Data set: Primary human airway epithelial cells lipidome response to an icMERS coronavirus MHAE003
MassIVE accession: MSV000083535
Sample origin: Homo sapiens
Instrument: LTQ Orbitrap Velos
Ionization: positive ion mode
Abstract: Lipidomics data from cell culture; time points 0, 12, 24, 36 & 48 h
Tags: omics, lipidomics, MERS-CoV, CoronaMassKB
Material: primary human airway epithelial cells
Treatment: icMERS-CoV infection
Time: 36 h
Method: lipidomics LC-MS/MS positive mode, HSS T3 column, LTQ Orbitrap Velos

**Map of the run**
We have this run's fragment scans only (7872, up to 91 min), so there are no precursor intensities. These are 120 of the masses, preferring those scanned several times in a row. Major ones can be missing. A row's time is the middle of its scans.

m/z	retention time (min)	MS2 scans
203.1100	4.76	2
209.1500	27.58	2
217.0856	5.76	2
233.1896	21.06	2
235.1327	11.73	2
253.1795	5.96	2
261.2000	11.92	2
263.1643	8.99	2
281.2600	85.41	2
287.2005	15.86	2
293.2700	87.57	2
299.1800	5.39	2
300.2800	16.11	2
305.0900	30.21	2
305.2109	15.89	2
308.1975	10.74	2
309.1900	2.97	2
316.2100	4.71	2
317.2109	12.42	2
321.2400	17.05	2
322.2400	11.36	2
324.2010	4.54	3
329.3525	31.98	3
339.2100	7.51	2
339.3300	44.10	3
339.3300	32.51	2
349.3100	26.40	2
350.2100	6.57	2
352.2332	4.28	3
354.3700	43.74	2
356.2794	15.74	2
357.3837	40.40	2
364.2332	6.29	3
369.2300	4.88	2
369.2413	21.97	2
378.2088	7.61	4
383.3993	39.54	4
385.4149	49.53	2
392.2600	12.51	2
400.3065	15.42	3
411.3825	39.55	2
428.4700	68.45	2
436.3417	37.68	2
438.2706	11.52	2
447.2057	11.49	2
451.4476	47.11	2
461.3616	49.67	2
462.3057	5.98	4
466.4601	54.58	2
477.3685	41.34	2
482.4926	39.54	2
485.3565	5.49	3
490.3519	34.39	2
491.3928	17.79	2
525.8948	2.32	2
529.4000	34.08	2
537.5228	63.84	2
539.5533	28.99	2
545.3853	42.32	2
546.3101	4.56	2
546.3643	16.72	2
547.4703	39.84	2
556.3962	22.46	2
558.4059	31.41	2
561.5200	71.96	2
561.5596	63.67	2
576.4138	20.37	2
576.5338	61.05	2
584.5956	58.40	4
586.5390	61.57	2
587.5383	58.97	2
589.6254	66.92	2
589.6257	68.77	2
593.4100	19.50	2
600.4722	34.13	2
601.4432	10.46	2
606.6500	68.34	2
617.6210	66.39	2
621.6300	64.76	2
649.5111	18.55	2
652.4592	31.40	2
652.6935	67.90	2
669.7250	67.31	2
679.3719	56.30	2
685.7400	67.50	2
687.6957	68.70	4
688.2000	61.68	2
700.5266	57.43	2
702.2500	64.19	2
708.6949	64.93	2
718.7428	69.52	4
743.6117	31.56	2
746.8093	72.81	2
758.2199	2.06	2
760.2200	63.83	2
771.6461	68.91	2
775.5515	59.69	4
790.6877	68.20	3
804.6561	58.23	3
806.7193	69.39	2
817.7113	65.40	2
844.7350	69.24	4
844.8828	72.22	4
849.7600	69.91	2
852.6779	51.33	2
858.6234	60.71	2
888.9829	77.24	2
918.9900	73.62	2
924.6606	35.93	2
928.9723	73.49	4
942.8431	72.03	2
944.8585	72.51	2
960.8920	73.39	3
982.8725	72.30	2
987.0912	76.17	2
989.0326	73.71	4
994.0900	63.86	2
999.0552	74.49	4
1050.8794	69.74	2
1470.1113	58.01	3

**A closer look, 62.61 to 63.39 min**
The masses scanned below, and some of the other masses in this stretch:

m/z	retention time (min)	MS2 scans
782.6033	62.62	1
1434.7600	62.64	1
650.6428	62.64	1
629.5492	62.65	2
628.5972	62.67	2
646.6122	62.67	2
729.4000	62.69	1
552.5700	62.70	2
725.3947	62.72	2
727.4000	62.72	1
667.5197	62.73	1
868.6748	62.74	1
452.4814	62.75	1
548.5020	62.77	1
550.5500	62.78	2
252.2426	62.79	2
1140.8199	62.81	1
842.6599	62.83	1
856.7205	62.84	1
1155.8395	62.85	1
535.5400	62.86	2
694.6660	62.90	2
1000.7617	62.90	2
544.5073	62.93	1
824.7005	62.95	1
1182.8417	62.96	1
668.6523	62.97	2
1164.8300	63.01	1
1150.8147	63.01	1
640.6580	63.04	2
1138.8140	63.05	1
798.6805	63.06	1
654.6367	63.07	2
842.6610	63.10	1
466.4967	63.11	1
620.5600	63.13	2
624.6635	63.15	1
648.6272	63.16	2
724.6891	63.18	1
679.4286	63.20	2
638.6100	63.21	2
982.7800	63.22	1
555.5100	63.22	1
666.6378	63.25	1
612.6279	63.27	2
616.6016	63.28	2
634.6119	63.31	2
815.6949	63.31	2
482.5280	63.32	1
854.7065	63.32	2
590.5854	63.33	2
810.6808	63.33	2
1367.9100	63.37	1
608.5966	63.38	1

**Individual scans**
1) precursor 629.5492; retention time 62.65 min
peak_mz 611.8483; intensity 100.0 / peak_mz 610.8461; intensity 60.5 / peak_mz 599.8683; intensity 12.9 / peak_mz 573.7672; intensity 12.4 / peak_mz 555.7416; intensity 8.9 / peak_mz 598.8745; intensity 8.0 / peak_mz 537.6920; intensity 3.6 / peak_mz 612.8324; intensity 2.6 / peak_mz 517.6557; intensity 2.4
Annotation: Reads as inorganic or metal-containing ion. This scan alone may not settle the call.

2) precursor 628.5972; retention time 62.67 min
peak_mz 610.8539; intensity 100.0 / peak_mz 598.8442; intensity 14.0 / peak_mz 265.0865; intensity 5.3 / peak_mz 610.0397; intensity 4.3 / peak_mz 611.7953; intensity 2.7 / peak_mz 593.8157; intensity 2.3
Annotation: Reads as inorganic or metal-containing ion. This scan alone may not settle the call.

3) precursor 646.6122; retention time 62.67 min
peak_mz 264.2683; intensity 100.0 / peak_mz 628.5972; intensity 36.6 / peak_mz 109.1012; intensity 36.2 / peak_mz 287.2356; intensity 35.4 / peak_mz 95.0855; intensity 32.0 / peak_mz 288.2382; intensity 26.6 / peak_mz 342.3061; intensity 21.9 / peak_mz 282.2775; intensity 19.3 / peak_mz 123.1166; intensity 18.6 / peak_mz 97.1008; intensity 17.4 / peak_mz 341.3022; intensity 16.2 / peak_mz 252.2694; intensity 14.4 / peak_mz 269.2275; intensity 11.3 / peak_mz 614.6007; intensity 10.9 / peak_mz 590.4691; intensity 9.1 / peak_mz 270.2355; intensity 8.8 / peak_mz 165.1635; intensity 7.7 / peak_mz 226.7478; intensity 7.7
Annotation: ceramide; Cer 18:1;O2/24:2; C42H79NO3; [M+H]+.
Annotated peaks:
95.0855 C7H11+
97.1008 C7H13+
109.1012 C8H13+
123.1166 C9H15+
165.1635 C12H21+
252.2694 C17H34N+
264.2683 C18H34N+
269.2275 C20H29+
282.2775 C18H36NO+
287.2356 C20H31O+

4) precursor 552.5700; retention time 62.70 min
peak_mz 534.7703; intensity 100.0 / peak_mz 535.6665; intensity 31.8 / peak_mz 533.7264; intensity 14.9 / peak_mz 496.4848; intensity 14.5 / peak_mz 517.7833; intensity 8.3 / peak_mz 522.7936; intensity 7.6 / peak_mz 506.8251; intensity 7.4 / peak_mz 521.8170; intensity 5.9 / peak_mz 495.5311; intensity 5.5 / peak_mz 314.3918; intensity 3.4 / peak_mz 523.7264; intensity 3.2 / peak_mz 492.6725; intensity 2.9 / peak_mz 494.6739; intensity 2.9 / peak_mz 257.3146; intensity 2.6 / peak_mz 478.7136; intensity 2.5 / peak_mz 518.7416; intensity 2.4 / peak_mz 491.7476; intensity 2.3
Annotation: The ion is C36H74NO2+. This scan alone may not settle the call.

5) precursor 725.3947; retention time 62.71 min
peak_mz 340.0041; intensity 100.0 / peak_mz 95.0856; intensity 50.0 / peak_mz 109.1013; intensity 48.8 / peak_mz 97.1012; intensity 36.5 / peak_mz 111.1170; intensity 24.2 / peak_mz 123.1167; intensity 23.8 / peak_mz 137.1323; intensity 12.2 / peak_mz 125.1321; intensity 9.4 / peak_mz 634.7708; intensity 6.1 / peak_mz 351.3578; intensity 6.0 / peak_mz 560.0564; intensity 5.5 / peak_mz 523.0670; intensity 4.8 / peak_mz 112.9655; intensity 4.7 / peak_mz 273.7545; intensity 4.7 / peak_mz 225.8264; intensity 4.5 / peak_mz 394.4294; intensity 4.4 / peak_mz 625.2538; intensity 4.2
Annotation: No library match. No formula scored well. Fragments with one fitting formula: 137.1323 C10H17+, 125.1321 C9H17+, 123.1167 C9H15+, 111.1170 C8H15+, 109.1013 C8H13+, 97.1012 C7H13+, 95.0856 C7H11+.

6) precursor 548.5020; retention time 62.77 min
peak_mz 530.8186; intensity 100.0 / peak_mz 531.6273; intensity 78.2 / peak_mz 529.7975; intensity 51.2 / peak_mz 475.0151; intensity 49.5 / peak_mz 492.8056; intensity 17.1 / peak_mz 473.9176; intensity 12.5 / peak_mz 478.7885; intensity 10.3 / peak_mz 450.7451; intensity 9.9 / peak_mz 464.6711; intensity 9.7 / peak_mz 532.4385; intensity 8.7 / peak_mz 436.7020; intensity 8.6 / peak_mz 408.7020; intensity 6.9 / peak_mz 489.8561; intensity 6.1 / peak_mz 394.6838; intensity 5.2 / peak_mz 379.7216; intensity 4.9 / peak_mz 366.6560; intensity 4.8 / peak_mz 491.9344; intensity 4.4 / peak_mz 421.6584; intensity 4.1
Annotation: Ion formula probably C35H66NO3+. This scan alone may not settle the call.

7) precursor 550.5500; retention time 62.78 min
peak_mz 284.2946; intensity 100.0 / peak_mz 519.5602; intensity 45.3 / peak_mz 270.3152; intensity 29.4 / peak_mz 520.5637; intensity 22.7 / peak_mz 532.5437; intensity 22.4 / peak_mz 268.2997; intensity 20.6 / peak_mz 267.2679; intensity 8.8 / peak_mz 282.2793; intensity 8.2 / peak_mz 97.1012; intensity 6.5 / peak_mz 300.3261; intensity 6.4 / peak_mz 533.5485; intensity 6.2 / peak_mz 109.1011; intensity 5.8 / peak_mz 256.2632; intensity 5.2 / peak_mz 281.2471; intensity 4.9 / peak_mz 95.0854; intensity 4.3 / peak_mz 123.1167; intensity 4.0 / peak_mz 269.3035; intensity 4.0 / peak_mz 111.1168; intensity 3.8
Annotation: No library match. No formula scored well. Fragments with one fitting formula: 109.1011 C8H13+, 97.1012 C7H13+.

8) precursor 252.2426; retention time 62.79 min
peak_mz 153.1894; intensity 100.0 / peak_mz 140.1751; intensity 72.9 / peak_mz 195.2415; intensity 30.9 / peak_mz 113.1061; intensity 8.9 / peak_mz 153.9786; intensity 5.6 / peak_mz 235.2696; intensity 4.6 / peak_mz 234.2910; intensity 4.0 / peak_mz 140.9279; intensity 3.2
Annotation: The ion is C15H30N3+. This scan alone may not settle the call. Some main peaks are unassigned, so the spectrum may be mixed.

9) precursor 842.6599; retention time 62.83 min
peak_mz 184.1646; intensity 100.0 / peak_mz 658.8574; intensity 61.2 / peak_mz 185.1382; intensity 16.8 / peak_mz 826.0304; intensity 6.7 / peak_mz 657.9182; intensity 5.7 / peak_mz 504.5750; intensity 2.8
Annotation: Ion formula probably C48H93NO8P+. This scan alone may not settle the call. Some main peaks are unassigned, so the spectrum may be mixed.

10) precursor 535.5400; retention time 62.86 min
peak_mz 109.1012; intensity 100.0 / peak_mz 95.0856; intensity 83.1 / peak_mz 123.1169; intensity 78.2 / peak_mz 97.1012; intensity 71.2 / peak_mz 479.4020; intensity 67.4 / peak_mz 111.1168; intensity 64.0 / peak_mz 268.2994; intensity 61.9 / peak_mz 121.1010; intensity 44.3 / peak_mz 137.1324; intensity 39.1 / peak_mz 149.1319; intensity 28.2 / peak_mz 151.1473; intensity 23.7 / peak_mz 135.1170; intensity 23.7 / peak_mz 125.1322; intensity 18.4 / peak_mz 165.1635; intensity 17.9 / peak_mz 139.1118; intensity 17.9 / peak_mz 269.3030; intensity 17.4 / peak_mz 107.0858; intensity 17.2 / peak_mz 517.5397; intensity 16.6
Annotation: Ion formula probably C36H71O2+. Another ion of the same compound would help confirm this.
Annotated peaks:
95.0856 C7H11+
97.1012 C7H13+
107.0858 C8H11+
109.1012 C8H13+
111.1168 C8H15+
121.1010 C9H13+
123.1169 C9H15+
125.1322 C9H17+
135.1170 C10H15+
137.1324 C10H17+
139.1118 C9H15O+
149.1319 C11H17+
151.1473 C11H19+
165.1635 C12H21+

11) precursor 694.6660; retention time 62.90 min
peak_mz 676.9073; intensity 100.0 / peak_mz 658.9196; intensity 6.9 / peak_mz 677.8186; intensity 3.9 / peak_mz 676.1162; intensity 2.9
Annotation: The ion is C44H88NO4+. This scan alone may not settle the call. Some main peaks are unassigned, so the spectrum may be mixed.

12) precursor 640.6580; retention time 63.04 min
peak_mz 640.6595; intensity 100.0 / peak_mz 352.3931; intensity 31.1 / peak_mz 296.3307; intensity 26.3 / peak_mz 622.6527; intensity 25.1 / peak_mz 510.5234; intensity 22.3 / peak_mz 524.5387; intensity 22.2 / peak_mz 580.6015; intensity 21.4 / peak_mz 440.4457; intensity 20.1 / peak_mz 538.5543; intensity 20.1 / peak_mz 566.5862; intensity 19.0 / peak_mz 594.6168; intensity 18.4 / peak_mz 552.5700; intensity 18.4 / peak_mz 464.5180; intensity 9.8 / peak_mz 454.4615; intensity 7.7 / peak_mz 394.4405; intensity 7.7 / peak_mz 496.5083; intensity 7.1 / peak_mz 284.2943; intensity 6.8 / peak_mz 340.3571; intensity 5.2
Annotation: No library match. Formula candidates: C41H86NO3+, score 0.50. Under C41H86NO3+: fragments: 622.6527 C41H84NO2+, 594.6168 C39H80NO2+, 580.6015 C38H78NO2+, 566.5862 C37H76NO2+, 552.5700 C36H74NO2+, 538.5543 C35H72NO2+, 524.5387 C34H70NO2+, 510.5234 C33H68NO2+, 496.5083 C32H66NO2+, 464.5180 C32H66N+, 454.4615 C29H60NO2+, 440.4457 C28H58NO2+, 394.4405 C27H56N+, 352.3931 C24H50N+, 340.3571 C22H46NO+, 296.3307 C20H42N+, 284.2943 C18H38NO+. Neutral losses: C2H6O to 594.6168.

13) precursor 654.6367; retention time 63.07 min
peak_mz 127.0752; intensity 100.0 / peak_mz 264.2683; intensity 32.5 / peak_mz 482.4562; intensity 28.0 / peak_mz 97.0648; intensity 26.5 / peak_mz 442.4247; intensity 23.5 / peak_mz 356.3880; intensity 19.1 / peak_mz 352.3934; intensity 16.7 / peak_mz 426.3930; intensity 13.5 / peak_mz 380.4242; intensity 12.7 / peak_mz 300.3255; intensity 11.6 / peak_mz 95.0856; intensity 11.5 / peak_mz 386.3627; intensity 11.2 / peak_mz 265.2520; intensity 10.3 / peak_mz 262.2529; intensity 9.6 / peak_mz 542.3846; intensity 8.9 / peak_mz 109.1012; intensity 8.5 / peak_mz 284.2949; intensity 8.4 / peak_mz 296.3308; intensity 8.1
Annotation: A weak lead: Cer 41:0;O3, C41H83NO4, [M+H]+.
Annotated peaks:
95.0856 C7H11+
97.0648 C6H9O+
109.1012 C8H13+
127.0752 C7H11O2+
262.2529 C18H32N+
264.2683 C18H34N+
265.2520 C18H33O+
284.2949 C18H38NO+
296.3308 C20H42N+
300.3255 C19H42NO+
352.3934 C24H50N+
356.3880 C23H50NO+
380.4242 C26H54N+
386.3627 C23H48NO3+
426.3930 C26H52NO3+
442.4247 C27H56NO3+
482.4562 C30H60NO3+ loss of C11H24O

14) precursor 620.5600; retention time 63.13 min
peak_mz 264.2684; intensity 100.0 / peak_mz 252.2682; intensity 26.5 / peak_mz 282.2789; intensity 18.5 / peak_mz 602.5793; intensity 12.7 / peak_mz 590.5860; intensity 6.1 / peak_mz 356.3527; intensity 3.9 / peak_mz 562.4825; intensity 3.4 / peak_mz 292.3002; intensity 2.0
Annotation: A weak lead: Cer 39:3;O3, C39H73NO4, [M+H]+.
Annotated peaks:
252.2682 C17H34N+
264.2684 C18H34N+
282.2789 C18H36NO+

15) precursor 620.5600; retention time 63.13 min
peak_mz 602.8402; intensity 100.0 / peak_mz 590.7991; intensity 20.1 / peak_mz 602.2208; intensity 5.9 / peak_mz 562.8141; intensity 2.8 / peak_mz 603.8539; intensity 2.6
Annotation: The ion is C39H74NO4+. This scan alone may not settle the call. Some main peaks are unassigned, so the spectrum may be mixed.

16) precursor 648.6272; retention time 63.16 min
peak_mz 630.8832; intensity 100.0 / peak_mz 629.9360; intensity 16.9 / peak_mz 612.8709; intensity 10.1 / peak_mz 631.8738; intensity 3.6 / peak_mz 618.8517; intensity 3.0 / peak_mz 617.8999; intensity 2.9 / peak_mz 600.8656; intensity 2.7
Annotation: The ion is C42H82NO3+. This scan alone may not settle the call.

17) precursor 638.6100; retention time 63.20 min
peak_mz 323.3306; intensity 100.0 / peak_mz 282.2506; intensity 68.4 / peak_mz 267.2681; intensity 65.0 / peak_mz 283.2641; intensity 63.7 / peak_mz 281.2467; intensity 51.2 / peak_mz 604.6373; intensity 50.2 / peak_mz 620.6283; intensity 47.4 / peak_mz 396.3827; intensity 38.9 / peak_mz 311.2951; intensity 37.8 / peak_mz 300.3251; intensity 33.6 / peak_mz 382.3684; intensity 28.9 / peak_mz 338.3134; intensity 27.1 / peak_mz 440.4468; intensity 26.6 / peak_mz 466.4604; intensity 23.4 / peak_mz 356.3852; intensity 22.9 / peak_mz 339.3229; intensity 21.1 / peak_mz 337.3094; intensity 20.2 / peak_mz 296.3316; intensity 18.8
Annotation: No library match. No formula scored well.

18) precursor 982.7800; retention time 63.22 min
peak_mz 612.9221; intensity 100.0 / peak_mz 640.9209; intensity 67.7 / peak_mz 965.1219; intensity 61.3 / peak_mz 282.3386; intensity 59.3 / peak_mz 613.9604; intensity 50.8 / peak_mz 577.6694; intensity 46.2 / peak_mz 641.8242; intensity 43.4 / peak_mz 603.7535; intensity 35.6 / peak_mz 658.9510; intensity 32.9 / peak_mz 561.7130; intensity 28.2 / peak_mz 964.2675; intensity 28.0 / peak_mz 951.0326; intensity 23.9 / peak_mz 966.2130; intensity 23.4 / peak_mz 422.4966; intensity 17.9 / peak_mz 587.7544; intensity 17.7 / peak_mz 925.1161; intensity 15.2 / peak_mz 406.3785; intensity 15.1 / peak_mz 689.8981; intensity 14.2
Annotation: Ion formula probably C64H104NO6+. This scan alone may not settle the call. Some main peaks are unassigned, so the spectrum may be mixed.

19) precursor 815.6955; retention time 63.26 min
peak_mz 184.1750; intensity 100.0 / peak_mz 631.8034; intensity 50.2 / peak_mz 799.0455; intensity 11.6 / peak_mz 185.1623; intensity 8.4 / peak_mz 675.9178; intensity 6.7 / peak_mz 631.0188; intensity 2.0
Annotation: Ion formula probably C47H96N2O6P+. Some main peaks are unassigned, so the spectrum may be mixed.

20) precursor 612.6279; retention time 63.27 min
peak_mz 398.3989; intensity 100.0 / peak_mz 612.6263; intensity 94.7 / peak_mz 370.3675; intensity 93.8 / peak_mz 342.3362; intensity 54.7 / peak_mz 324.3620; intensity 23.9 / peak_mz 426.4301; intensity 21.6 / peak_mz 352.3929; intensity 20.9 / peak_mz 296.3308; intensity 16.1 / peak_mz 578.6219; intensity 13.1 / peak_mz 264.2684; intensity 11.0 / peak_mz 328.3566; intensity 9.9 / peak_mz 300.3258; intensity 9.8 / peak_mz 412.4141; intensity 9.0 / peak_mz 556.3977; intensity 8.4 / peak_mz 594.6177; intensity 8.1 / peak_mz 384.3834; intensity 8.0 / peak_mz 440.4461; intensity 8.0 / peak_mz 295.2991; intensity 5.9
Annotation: Ion formula probably C39H82NO3+.
Annotated peaks:
264.2684 C18H34N+
295.2991 C20H39O+
296.3308 C20H42N+
300.3258 C19H42NO+
324.3620 C22H46N+
328.3566 C21H46NO+
342.3362 C21H44NO2+
352.3929 C24H50N+
370.3675 C23H48NO2+
384.3834 C24H50NO2+
398.3989 C25H52NO2+
412.4141 C26H54NO2+
426.4301 C27H56NO2+ loss of C12H26O
440.4461 C28H58NO2+ loss of C11H24O
594.6177 C39H80NO2+ loss of H2O
612.6263 C39H82NO3+ precursor

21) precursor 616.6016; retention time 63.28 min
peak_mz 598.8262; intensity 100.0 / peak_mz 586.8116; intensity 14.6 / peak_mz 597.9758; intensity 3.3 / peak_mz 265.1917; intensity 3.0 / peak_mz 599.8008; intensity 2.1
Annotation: The ion is C41H78NO2+. This scan alone may not settle the call. Some main peaks are unassigned, so the spectrum may be mixed.

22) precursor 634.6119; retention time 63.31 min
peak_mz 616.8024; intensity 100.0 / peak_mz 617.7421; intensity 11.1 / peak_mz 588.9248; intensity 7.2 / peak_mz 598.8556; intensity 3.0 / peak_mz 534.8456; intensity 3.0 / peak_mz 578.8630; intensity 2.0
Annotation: The ion is C41H80NO3+. This scan alone may not settle the call.

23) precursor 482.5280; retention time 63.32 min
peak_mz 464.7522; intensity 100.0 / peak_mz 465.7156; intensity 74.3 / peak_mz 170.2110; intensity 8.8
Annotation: The ion is C32H68NO+. This scan alone may not settle the call.

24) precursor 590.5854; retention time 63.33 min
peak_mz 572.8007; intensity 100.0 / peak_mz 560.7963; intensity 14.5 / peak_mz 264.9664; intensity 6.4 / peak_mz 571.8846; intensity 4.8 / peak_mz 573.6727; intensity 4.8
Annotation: The ion is C39H76NO2+. This scan alone may not settle the call. Some main peaks are unassigned, so the spectrum may be mixed.

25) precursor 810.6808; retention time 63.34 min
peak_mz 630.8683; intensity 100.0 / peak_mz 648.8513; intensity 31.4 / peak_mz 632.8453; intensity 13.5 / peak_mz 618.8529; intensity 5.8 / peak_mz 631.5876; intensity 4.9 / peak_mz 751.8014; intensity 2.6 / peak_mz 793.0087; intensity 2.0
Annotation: Ion formula probably C48H92NO8+. Some main peaks are unassigned, so the spectrum may be mixed.

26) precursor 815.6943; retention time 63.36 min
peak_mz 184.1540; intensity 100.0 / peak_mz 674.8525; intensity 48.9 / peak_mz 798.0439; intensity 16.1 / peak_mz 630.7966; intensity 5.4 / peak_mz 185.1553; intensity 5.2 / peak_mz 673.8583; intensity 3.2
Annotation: Ion formula probably C47H96N2O6P+. This scan alone may not settle the call. Some main peaks are unassigned, so the spectrum may be mixed.

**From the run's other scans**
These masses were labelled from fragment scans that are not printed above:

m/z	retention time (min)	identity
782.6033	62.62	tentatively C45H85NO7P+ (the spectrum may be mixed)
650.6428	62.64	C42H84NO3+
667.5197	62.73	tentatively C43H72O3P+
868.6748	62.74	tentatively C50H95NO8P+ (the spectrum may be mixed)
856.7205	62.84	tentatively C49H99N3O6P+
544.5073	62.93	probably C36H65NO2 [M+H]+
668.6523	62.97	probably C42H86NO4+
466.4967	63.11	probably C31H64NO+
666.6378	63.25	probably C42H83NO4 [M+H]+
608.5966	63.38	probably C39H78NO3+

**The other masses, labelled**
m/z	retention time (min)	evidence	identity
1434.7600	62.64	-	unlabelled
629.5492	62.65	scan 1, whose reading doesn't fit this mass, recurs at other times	unlabelled (perhaps background, or a peak's tail)
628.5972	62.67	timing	probably [M+H-H2O]+ of the molecule that gives 646.6122 (Cer 18:1;O2/24:2)
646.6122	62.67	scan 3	Cer 18:1;O2/24:2, C42H79NO3 [M+H]+
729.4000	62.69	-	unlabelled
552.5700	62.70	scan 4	probably C36H74NO2+
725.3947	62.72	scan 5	unlabelled
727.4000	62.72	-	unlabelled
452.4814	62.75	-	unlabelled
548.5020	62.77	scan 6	tentatively C35H66NO3+
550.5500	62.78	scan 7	unlabelled
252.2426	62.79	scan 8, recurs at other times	probably C15H30N3+ (the spectrum may be mixed) (perhaps background, or a peak's tail)
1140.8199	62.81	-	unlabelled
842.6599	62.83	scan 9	tentatively C48H93NO8P+ (the spectrum may be mixed)
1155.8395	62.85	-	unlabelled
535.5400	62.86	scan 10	tentatively C36H71O2+
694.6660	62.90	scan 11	probably C44H88NO4+ (the spectrum may be mixed)
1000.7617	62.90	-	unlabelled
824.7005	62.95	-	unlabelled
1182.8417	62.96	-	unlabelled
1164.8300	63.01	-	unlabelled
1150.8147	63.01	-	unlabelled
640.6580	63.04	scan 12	unlabelled
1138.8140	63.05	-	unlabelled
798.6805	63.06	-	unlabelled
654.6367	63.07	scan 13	tentatively Cer 41:0;O3, C41H83NO4 [M+H]+
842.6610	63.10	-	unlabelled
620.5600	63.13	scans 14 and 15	tentatively Cer 39:3;O3, C39H73NO4 [M+H]+
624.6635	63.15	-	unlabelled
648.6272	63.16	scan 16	probably C42H82NO3+
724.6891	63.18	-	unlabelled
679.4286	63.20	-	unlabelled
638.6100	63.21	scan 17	unlabelled
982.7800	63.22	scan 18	tentatively C64H104NO6+ (the spectrum may be mixed)
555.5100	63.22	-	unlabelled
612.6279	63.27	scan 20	tentatively C39H82NO3+
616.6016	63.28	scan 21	probably C41H78NO2+ (the spectrum may be mixed)
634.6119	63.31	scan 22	probably C41H80NO3+
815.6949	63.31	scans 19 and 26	tentatively C47H96N2O6P+ (the spectrum may be mixed)
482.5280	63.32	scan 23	probably C32H68NO+
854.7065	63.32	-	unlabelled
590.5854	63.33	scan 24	probably C39H76NO2+ (the spectrum may be mixed)
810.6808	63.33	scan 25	tentatively C48H92NO8+ (the spectrum may be mixed)
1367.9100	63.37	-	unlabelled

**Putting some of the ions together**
- At 62.67 min, 2 masses probably come from one molecule, Cer 18:1;O2/24:2 (C42H79NO3): 646.6122 [M+H]+ and 628.5972 [M+H-H2O]+.